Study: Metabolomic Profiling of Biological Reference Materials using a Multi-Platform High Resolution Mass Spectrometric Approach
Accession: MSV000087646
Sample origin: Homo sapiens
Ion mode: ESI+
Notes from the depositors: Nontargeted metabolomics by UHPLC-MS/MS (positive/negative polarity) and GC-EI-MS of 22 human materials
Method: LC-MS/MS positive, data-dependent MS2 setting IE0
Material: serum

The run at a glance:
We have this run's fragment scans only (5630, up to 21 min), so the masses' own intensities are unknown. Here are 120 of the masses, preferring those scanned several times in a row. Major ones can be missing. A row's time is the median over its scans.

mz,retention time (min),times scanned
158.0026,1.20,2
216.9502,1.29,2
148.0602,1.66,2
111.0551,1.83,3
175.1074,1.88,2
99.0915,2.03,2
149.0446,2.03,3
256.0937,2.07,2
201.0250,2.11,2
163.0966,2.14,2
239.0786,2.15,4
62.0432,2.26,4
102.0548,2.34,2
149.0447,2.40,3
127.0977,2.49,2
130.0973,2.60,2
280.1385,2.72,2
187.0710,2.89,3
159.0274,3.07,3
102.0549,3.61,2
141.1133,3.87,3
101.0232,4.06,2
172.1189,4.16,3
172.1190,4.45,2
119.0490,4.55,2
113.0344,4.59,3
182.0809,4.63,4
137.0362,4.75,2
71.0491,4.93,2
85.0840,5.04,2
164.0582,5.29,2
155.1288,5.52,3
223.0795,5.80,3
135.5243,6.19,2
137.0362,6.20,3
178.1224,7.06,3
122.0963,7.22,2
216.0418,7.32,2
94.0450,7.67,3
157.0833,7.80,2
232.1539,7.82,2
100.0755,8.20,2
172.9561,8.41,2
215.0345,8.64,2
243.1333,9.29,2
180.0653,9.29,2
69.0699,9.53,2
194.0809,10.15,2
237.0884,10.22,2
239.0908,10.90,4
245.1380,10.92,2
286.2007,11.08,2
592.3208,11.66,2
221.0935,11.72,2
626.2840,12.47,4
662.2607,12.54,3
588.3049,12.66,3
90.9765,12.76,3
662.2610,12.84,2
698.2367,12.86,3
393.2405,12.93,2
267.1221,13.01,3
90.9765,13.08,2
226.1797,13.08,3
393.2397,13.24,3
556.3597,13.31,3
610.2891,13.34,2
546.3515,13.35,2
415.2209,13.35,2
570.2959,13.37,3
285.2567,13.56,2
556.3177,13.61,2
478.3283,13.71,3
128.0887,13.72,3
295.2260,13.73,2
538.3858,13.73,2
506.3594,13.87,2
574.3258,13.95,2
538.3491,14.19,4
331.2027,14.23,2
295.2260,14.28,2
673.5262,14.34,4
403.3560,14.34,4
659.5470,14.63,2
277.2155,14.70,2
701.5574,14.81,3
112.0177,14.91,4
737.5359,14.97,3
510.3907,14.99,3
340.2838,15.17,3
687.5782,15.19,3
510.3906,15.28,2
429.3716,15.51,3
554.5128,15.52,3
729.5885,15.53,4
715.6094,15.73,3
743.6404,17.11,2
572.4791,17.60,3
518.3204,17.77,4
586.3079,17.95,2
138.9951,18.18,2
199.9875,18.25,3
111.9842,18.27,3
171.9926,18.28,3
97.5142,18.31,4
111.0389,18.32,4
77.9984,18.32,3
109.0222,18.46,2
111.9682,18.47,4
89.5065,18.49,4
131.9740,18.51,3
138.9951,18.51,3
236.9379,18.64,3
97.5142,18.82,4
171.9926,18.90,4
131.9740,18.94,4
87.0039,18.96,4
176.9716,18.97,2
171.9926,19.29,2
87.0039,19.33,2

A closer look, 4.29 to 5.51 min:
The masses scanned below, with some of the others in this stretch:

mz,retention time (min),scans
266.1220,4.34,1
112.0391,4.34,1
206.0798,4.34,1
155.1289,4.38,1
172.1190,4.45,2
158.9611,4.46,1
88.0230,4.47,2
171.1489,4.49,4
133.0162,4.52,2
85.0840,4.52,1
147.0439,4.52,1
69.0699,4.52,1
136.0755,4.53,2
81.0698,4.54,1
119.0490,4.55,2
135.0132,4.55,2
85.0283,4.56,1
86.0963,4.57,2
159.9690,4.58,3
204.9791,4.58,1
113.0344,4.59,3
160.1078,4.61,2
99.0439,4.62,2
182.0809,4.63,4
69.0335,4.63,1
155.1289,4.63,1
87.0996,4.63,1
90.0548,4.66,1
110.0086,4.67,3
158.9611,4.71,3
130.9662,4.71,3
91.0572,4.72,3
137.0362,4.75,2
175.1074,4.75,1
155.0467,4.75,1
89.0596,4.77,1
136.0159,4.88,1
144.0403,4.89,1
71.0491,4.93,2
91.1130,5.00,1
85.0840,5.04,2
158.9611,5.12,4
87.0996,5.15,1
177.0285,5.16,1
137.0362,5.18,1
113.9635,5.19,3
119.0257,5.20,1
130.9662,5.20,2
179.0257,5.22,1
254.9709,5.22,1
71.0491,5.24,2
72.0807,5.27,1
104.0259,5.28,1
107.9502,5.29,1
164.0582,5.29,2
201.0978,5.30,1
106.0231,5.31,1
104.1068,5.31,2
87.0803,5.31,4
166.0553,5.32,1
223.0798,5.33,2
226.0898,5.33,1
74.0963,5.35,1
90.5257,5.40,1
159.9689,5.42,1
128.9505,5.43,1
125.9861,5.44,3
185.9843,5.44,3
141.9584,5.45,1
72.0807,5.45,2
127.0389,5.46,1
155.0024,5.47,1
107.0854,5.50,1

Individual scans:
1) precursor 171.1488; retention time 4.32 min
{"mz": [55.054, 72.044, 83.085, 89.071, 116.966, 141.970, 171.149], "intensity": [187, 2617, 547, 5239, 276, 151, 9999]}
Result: Ion C9H19N2O+, likely [M+H]+ of C9H18N2O; structure open.
Assigned peaks: 171.149 = C9H19N2O+ precursor; 89.071 = C3H9N2O+ (loss of C6H10); 83.085 = C6H11+ (loss of C3H8N2O); 72.044 = C3H6NO+ (loss of C6H13N)
Structure candidates for C9H18N2O [M+H]+, most likely first: 3-Cyclohexyl-1,1-dimethylurea, CN(C)C(=O)NC1CCCCC1 0.28; none of these 0.72

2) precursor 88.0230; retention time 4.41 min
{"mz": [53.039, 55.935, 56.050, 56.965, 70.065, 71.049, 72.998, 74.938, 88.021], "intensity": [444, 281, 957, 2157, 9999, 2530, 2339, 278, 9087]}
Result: Small ions: 56.050 C3H6N+. No confident formula. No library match.

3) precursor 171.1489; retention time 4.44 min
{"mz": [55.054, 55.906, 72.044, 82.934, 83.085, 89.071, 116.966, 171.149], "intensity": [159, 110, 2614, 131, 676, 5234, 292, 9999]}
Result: Ion C9H19N2O+, likely [M+H]+ of C9H18N2O; structure open.
Assigned peaks: 171.149 = C9H19N2O+ precursor; 89.071 = C3H9N2O+ (loss of C6H10); 83.085 = C6H11+ (loss of C3H8N2O); 72.044 = C3H6NO+ (loss of C6H13N)
Structure candidates for C9H18N2O [M+H]+, most likely first: 3-Cyclohexyl-1,1-dimethylurea, CN(C)C(=O)NC1CCCCC1 0.28; none of these 0.72

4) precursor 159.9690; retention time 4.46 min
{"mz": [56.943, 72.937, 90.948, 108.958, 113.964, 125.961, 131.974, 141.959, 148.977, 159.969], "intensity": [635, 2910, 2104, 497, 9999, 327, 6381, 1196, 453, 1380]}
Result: Likely inorganic or metal-containing ion.

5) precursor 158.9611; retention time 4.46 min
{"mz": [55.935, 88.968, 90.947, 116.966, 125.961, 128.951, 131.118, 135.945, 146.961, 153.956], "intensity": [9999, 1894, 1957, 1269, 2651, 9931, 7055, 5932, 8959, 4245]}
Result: Likely inorganic or metal-containing ion.

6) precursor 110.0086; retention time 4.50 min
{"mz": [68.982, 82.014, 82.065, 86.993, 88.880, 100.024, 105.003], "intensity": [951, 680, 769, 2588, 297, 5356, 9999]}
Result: Probably not a sample metabolite as such: magnesium adduct ion, MgC3H4NO2+.

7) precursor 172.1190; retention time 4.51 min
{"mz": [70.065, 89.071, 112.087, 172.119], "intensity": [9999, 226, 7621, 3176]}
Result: Ion C6H14N5O+, likely [M+H]+ of C6H13N5O; structure open.
Assigned peaks: 172.119 = C6H14N5O+ precursor; 112.087 = C5H10N3+ (loss of CH4N2O); 70.065 = C4H8N+ (loss of C2H6N4O)

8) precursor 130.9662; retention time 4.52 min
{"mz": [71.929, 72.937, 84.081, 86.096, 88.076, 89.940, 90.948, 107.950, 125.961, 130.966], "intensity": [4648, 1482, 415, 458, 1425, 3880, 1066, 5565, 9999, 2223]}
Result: Likely inorganic or metal-containing ion.

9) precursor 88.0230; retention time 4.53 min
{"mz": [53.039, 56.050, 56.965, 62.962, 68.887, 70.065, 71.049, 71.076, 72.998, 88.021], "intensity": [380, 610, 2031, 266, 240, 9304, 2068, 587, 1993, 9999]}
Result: Small ions: 56.050 C3H6N+. No confident formula. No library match.

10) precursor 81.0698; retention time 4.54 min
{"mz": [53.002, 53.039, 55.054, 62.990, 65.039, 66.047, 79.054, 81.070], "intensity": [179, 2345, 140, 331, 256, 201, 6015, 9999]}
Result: Composition C6H9+; not identified further.

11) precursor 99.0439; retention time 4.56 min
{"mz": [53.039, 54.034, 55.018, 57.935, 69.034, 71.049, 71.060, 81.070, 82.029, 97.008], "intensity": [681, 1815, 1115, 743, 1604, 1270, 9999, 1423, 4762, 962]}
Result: Composition C5H7O2+; not identified further. A better scan would help confirm this.

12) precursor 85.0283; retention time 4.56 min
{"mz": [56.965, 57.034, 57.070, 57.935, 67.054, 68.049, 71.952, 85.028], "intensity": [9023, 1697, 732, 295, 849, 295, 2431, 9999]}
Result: Ion C4H5O2+, likely [M+H]+ of C4H4O2; structure open.

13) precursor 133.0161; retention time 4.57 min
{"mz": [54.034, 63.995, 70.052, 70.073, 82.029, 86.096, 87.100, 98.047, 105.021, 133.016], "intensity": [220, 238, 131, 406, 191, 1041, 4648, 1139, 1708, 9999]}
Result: Mass differences fit CO to 105.021. No confident formula. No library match.

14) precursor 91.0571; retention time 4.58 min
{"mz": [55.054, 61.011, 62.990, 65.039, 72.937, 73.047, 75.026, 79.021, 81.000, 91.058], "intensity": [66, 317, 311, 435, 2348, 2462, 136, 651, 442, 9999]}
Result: Mass differences fit H2O to 73.047. No confident formula. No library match.

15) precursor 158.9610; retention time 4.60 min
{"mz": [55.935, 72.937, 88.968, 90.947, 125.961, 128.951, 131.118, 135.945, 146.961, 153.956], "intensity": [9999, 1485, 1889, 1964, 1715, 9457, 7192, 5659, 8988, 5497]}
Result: Likely inorganic or metal-containing ion.

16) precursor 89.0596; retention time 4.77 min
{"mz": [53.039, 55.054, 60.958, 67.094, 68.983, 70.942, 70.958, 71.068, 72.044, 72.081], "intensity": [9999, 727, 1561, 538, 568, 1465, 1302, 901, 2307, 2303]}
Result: Ion C4H9O2+, likely [M+H]+ of C4H8O2; structure open.
Assigned peaks: 53.039 = C4H5+ (loss of 2 H2O)
Structure candidates for C4H8O2 [M+H]+, most likely first: cyclobutane-1,2-diol, OC1CCC1O 0.14; cyclobutane-1,3-diol, OC1CC(O)C1 0.06; 3-methylcyclopropane-1,2-diol, CC1C(O)C1O 0.03; none of these 0.77

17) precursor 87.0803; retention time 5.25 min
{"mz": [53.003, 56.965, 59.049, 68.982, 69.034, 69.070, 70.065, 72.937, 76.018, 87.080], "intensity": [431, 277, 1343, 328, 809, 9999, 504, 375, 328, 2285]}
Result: Ion C5H11O+, likely [M+H]+ of C5H10O; structure open. A better scan would help confirm this.
Assigned peaks: 87.080 = C5H11O+ precursor; 69.070 = C5H9+ (loss of H2O); 59.049 = C3H7O+ (loss of C2H4)
Structure candidates for C5H10O [M+H]+, most likely first: Cyclopentanol, OC1CCCC1 0.31; 2-methyl-3-buten-2-ol, C=CC(C)(C)O 0.05; none of these 0.64

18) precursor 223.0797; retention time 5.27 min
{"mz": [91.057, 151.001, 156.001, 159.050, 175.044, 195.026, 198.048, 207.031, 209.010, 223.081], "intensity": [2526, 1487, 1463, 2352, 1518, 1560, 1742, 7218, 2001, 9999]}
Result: Likely siloxane background ion.

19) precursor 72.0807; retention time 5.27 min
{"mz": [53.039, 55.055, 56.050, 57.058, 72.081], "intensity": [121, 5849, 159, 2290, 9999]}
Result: Ion C4H10N+, likely [M+H]+ of C4H9N; structure open.
Assigned peaks: 72.081 = C4H10N+ precursor; 55.055 = C4H7+ (loss of NH3)
Structure candidates, most likely first: Pyrrolidine, C1CCNC1 as [M+H]+ 0.19; 1-amino-2-methylpropan-2-ol, CC(C)(O)CN as [M+H-H2O]+ 0.05; none of these 0.76

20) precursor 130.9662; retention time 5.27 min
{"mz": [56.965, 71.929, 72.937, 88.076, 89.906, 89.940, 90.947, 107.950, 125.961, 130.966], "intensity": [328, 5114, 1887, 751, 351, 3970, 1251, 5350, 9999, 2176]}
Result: Likely inorganic or metal-containing ion.

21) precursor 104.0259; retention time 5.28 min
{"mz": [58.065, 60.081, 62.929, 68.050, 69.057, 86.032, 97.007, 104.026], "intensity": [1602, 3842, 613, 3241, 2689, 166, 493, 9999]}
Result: Mass differences fit HCl to 68.050. Small ions: 68.050 C4H6N+. No confident formula. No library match.

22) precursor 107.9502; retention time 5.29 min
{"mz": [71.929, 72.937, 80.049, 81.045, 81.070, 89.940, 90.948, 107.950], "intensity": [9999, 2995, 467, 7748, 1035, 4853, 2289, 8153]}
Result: Likely inorganic or metal-containing ion.

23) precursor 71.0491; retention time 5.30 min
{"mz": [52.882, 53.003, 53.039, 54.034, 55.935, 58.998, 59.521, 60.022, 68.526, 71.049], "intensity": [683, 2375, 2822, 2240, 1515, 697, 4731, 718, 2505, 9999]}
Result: Best ion formula, uncertain: C4H7O+. A better scan would help confirm this.

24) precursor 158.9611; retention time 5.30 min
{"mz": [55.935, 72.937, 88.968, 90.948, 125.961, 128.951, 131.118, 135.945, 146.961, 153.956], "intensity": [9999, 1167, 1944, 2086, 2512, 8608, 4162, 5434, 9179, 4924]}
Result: Likely inorganic or metal-containing ion.

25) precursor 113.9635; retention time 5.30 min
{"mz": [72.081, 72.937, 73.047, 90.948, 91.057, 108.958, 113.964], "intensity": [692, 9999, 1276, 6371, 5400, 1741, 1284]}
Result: Probably not a sample metabolite as such: iron adduct ion, FeC2H4NO+.

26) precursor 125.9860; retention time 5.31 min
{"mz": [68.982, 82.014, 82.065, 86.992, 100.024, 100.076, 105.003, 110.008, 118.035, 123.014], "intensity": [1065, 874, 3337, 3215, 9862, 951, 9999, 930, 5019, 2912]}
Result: Probably not a sample metabolite as such: magnesium adduct ion, MgC3H4NOS+.

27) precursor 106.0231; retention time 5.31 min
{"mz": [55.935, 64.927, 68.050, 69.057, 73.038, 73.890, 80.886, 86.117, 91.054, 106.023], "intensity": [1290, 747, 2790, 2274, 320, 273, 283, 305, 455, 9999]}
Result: No confident formula. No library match.

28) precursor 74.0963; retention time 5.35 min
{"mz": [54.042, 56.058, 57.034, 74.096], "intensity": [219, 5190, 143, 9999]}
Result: Composition C4H12N+; not identified further.

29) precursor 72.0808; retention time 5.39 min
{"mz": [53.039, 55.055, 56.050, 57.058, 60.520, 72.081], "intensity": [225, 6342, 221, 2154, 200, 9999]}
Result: Ion C4H10N+, likely [M+H]+ of C4H9N; structure open.
Assigned peaks: 72.081 = C4H10N+ precursor; 55.055 = C4H7+ (loss of NH3)
Structure candidates, most likely first: Pyrrolidine, C1CCNC1 as [M+H]+ 0.19; 1-amino-2-methylpropan-2-ol, CC(C)(O)CN as [M+H-H2O]+ 0.05; none of these 0.76

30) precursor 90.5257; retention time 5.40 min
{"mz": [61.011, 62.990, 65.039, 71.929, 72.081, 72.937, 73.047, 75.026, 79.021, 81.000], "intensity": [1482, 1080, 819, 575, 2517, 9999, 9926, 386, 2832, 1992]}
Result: No confident formula. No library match.

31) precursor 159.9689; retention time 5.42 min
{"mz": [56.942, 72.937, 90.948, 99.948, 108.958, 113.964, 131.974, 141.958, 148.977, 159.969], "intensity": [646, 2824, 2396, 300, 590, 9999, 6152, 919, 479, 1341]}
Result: Likely inorganic or metal-containing ion.

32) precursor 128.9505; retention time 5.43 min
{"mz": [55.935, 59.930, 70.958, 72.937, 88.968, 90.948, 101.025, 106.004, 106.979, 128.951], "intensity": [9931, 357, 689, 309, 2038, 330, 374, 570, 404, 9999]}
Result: Likely inorganic or metal-containing ion.

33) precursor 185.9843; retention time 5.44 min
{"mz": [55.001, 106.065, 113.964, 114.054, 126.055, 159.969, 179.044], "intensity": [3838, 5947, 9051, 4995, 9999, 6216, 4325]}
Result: Probably not a sample metabolite as such: iron adduct ion, FeC5H8NO3+. A better scan would help confirm this.

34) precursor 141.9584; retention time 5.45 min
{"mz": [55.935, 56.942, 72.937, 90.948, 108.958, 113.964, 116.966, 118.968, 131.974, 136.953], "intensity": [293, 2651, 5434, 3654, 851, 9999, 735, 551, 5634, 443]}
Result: Likely inorganic or metal-containing ion.

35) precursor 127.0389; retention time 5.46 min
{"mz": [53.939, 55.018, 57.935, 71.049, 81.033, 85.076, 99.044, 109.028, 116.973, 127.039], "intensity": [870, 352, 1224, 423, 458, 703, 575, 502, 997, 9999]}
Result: Composition C6H7O3+; not identified further.

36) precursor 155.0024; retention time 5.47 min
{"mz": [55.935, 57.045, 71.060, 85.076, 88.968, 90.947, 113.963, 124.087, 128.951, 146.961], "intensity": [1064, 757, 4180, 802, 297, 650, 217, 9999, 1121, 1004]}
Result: Likely inorganic or metal-containing ion.

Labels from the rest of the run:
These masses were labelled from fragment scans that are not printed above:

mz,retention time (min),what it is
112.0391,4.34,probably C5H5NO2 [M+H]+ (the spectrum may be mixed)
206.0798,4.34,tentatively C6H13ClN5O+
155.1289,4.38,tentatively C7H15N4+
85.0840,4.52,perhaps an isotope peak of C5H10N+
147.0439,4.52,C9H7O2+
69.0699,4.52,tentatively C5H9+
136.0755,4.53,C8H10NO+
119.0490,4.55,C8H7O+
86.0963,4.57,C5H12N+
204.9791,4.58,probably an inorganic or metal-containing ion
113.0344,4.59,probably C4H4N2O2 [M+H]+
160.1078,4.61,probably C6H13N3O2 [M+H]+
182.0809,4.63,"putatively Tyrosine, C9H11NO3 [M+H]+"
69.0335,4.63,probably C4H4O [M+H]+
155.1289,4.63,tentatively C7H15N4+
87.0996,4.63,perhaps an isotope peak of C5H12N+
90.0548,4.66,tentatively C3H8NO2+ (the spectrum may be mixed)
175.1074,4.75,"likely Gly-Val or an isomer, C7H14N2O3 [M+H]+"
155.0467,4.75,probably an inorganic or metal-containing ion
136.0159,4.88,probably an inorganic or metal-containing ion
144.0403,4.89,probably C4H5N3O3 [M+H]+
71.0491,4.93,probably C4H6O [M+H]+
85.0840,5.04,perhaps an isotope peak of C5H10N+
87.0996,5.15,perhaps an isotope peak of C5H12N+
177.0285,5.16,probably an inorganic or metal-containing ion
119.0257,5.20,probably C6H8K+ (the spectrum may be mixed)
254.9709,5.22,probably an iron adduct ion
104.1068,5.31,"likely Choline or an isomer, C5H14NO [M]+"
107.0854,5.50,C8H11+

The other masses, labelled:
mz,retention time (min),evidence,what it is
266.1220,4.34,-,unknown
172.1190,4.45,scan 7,probably C6H13N5O [M+H]+
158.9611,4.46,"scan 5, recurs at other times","probably an inorganic or metal-containing ion (perhaps background, or a peak's tail)"
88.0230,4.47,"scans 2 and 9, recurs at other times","unknown (perhaps background, or a peak's tail)"
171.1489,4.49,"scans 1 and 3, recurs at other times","probably C9H18N2O [M+H]+ (perhaps background, or a peak's tail)"
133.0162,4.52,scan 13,unknown
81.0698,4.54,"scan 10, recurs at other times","probably C6H9+ (perhaps background, or a peak's tail)"
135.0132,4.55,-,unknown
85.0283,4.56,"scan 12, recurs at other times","probably C4H4O2 [M+H]+ (perhaps background, or a peak's tail)"
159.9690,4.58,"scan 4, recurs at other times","probably an inorganic or metal-containing ion (perhaps background, or a peak's tail)"
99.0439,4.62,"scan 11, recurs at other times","probably C5H7O2+ (perhaps background, or a peak's tail)"
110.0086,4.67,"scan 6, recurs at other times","probably a magnesium adduct ion (perhaps background, or a peak's tail)"
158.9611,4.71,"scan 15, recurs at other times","probably an inorganic or metal-containing ion (perhaps background, or a peak's tail)"
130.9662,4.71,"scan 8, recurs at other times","probably an inorganic or metal-containing ion (perhaps background, or a peak's tail)"
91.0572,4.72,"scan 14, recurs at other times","unknown (perhaps background, or a peak's tail)"
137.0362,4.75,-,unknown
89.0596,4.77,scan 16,probably C4H8O2 [M+H]+
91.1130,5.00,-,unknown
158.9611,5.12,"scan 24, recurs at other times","probably an inorganic or metal-containing ion (perhaps background, or a peak's tail)"
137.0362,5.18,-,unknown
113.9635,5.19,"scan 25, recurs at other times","probably an iron adduct ion (perhaps background, or a peak's tail)"
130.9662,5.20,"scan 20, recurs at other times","probably an inorganic or metal-containing ion (perhaps background, or a peak's tail)"
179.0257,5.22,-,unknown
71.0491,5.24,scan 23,tentatively C4H7O+
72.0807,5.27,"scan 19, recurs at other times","probably C4H9N [M+H]+ (perhaps background, or a peak's tail)"
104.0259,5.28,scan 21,unknown
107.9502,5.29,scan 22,probably an inorganic or metal-containing ion
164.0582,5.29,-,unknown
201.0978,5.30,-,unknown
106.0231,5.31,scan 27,unknown
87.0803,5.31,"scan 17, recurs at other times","probably C5H10O [M+H]+ (perhaps background, or a peak's tail)"
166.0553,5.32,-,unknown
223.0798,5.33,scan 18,probably a siloxane background ion
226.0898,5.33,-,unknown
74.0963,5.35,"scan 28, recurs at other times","probably C4H12N+ (perhaps background, or a peak's tail)"
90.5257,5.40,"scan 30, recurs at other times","unknown (perhaps background, or a peak's tail)"
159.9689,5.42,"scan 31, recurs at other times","probably an inorganic or metal-containing ion (perhaps background, or a peak's tail)"
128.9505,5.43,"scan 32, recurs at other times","probably an inorganic or metal-containing ion (perhaps background, or a peak's tail)"
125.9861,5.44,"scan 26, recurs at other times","probably a magnesium adduct ion (perhaps background, or a peak's tail)"
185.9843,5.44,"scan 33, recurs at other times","probably an iron adduct ion (perhaps background, or a peak's tail)"
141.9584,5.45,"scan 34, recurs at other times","probably an inorganic or metal-containing ion (perhaps background, or a peak's tail)"
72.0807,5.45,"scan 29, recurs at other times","probably C4H9N [M+H]+ (perhaps background, or a peak's tail)"
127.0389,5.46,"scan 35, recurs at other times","probably C6H7O3+ (perhaps background, or a peak's tail)"
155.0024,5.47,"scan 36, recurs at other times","probably an inorganic or metal-containing ion (perhaps background, or a peak's tail)"